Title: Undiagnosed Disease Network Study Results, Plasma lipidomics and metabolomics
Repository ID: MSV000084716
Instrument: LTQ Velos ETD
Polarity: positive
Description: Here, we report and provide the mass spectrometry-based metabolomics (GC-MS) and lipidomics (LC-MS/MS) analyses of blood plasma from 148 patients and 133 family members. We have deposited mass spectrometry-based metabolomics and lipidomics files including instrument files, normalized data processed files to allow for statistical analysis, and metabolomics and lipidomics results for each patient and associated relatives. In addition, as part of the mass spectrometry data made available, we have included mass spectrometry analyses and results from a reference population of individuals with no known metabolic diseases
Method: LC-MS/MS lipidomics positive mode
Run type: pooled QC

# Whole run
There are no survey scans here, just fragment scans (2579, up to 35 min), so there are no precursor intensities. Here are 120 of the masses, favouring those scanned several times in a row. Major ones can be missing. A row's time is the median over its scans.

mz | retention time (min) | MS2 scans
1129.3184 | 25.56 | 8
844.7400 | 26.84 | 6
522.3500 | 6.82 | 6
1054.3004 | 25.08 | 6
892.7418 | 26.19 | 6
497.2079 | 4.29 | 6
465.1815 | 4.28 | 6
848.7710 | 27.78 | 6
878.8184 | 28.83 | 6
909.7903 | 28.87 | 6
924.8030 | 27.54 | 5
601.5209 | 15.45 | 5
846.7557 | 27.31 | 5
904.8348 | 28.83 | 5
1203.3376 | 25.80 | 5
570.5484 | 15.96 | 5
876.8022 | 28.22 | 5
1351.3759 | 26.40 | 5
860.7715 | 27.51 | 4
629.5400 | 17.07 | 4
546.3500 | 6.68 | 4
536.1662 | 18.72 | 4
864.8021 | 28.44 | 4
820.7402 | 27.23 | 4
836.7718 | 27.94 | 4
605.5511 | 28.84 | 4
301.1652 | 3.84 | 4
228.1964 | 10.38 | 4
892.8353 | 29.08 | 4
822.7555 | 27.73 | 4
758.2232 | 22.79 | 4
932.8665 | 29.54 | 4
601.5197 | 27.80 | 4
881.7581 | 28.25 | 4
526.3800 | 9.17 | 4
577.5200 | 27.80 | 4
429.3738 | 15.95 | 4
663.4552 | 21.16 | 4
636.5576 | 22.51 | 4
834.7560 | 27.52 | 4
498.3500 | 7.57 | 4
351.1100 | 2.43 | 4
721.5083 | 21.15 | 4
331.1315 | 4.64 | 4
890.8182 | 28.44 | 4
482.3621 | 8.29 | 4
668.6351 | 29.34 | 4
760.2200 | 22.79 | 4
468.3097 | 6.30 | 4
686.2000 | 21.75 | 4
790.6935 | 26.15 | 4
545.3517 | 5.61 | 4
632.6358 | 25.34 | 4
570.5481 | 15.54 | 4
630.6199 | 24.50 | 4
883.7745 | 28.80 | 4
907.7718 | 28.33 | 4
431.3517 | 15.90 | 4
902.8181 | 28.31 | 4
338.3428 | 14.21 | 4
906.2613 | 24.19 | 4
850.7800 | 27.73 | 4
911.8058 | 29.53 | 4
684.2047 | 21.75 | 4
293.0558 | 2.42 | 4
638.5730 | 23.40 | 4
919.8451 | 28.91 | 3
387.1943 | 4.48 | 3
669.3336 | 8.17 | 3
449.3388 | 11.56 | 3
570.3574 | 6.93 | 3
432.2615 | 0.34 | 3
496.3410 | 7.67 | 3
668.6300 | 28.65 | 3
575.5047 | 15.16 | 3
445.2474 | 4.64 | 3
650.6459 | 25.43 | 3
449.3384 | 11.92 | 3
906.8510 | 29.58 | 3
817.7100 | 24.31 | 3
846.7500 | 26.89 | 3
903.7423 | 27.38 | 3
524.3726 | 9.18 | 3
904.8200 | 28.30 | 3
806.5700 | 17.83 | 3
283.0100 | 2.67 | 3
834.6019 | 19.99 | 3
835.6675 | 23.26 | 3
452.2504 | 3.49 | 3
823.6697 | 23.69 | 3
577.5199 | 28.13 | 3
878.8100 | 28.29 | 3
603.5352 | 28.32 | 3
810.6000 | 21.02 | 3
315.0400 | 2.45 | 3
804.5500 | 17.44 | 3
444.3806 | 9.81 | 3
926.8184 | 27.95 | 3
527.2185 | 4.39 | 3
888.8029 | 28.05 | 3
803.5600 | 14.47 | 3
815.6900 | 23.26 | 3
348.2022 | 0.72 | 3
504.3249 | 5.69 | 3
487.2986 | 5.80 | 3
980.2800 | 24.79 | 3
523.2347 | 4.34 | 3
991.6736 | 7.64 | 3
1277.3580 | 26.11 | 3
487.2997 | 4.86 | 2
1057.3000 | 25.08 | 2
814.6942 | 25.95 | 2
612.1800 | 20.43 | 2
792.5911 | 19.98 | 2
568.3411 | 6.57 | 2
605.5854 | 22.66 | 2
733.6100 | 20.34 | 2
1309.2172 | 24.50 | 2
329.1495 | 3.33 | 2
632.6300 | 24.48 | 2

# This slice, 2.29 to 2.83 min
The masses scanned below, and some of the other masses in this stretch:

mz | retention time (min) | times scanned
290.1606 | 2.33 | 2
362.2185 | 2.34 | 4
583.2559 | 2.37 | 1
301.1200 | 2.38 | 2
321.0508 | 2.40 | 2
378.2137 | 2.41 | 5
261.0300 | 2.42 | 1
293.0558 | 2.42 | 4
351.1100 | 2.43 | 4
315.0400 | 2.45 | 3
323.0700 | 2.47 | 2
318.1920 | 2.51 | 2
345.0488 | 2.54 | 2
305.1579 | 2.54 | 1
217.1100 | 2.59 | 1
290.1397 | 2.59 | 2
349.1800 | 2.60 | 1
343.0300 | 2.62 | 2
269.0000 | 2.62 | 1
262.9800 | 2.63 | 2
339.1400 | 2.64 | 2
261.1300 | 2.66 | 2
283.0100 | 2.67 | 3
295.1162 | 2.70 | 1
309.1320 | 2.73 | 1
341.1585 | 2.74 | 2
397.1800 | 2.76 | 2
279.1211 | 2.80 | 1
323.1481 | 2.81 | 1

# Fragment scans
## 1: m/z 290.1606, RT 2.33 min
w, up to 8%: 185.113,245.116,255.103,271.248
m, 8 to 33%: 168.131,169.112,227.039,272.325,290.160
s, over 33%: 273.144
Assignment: Composition C13H24NO6+; not identified further. A better scan would help confirm this. Much of the strong signal is not assigned to this ion.

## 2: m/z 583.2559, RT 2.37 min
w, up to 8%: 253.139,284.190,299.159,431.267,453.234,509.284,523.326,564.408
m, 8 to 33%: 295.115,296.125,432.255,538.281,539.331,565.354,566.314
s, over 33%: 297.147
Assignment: Composition C33H35N4O6+; not identified further. A better scan would help confirm this.
Assigned peaks: 296.125 C13H18N3O5+; 297.147 C17H19N3O2+•

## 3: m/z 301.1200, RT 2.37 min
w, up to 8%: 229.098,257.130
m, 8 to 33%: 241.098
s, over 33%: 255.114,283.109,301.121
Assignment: Ion C16H17N2O4+, likely [M+H]+ of C16H16N2O4; structure open.
Assigned peaks: 241.098 C14H13N2O2+; 255.114 C15H15N2O2+; 283.109 C16H15N2O3+; 301.121 C16H17N2O4+ precursor
Possible structures for C16H16N2O4 [M+H]+ (probability): C=CC1=C(C)C(=CC2=C(C)C(=CCC(=O)O)C(=O)N2)NC1=O (in silico), p=5%; C=CC1=C(C)C(=O)NC1=CC1=C(C)C(=CCC(=O)O)C(=O)N1 (in silico), p=5%; other, p=90%

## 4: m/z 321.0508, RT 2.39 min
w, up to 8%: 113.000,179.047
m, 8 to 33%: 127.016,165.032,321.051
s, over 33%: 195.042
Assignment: Tentative formulas, best first: C8H19O9P2+, score 0.80; C14H15ClNaO5+, score 0.14. If right, neutral C8H18O9P2, [M+H]+. If C8H19O9P2+: fragment formulas: 195.042 C6H12O5P+, 165.032 C5H10O4P+, 127.016 C2H8O4P+. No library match.

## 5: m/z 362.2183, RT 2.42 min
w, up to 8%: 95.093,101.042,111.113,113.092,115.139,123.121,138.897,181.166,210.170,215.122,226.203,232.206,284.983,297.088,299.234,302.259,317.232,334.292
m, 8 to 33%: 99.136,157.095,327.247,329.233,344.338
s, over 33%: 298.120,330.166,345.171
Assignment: Composition C17H32NO7+; not identified further. A better scan would help confirm this.

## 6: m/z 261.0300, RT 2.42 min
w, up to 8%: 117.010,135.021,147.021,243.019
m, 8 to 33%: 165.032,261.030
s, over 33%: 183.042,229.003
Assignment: Reads as metal adduct ion.

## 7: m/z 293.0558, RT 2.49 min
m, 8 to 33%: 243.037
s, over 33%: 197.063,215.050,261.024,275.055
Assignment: Reads as inorganic or metal-containing ion. A better scan would help confirm this.

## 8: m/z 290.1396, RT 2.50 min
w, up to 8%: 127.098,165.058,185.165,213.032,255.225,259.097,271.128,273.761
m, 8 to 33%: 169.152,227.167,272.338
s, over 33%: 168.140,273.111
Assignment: Tentative composition C16H20NO4+. A better scan would help confirm this.

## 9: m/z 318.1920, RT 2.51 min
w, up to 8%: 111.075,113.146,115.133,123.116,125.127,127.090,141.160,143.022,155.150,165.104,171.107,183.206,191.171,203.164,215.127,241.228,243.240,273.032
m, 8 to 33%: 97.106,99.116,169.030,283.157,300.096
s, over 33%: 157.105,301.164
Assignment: Composition C15H28NO6+; not identified further. A better scan would help confirm this.

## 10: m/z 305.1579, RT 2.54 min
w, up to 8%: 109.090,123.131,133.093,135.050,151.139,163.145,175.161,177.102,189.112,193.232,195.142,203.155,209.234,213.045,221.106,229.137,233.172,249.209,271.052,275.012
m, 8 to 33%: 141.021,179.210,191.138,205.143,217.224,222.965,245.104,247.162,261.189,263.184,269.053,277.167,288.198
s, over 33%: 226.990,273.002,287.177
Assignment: Composition C12H26NaO7+; not identified further. This ion alone may not settle the call.

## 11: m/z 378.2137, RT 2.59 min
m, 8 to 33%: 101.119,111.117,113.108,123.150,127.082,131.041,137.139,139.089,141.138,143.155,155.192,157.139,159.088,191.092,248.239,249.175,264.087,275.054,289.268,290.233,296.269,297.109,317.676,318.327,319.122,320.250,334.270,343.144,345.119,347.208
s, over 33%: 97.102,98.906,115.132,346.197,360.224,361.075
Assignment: Tentative composition C17H32NO8+. This ion alone may not settle the call.

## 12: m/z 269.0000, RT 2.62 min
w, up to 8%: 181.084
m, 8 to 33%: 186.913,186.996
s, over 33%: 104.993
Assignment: Tentative composition C10H7Cl2N4O+. A better scan would help confirm this. Much of the strong signal is not assigned to this ion.

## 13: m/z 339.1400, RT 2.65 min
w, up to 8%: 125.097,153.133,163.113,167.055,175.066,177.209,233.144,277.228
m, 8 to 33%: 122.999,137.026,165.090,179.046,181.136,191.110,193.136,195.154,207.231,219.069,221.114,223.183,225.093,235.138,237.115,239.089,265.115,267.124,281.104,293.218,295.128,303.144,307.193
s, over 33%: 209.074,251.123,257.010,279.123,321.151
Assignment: By mass alone: 163.113 C11H15O+, 125.097 C8H13O+. No confident formula. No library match.

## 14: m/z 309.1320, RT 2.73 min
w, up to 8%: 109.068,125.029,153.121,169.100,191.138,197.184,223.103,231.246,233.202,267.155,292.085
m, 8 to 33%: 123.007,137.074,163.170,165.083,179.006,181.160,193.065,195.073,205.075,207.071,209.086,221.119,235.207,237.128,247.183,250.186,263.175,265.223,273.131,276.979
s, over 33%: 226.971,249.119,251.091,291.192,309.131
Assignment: Composition C14H22NaO6+; not identified further. A better scan would help confirm this. Much of the strong signal is not assigned to this ion.

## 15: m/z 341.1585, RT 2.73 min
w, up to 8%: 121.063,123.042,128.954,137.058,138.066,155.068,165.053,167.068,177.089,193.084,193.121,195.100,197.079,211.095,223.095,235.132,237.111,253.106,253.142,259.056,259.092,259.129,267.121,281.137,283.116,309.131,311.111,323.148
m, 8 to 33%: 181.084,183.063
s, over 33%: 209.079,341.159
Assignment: Ion C15H26NaO7+, likely [M+Na]+ of C15H26O7; structure open.
Assigned peaks: 123.042 C5H8NaO2+; 137.058 C6H10NaO2+; 181.084 C8H14NaO3+; 183.063 C7H12NaO4+; 193.084 C9H14NaO3+; 193.121 C10H18NaO2+; 197.079 C8H14NaO4+; 209.079 C9H14NaO4+; 211.095 C9H16NaO4+; 223.095 C10H16NaO4+; 235.132 C12H20NaO3+; 237.111 C11H18NaO4+; 253.106 C11H18NaO5+; 253.142 C12H22NaO4+; 267.121 C12H20NaO5+; 309.131 C14H22NaO6+; 323.148 C15H24NaO6+; 341.159 C15H26NaO7+ precursor

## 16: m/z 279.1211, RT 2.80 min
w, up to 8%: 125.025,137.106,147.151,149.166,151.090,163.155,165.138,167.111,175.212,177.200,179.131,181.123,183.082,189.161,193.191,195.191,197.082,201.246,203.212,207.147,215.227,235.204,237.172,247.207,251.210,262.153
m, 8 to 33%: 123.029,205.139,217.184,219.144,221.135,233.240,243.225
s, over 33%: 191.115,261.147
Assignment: Tentative composition C13H20NaO5+. A better scan would help confirm this. Much of the strong signal is not assigned to this ion.

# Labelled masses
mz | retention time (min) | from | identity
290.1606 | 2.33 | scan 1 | probably C13H24NO6+ (the spectrum may be mixed)
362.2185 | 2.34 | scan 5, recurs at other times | probably C17H32NO7+ (perhaps background, or a peak's tail)
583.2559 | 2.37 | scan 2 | probably C33H35N4O6+
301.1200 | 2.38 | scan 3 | probably C16H16N2O4 [M+H]+
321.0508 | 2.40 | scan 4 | unassigned
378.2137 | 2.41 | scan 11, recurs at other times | tentatively C17H32NO8+ (perhaps background, or a peak's tail)
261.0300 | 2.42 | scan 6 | probably a metal adduct ion
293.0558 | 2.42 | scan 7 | probably an inorganic or metal-containing ion
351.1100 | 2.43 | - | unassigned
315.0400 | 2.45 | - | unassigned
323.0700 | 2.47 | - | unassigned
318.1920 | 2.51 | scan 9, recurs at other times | probably C15H28NO6+ (perhaps background, or a peak's tail)
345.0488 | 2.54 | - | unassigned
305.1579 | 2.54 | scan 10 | probably C12H26NaO7+
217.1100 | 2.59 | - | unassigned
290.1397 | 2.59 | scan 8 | tentatively C16H20NO4+
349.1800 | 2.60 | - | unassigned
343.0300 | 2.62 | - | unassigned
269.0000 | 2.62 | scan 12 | tentatively C10H7Cl2N4O+ (the spectrum may be mixed)
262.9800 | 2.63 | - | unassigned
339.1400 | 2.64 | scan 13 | unassigned
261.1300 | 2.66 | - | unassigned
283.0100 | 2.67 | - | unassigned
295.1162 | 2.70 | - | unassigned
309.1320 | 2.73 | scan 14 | probably C14H22NaO6+ (the spectrum may be mixed)
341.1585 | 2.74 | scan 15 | probably C15H26O7 [M+Na]+
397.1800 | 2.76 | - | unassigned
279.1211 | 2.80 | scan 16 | tentatively C13H20NaO5+ (the spectrum may be mixed)
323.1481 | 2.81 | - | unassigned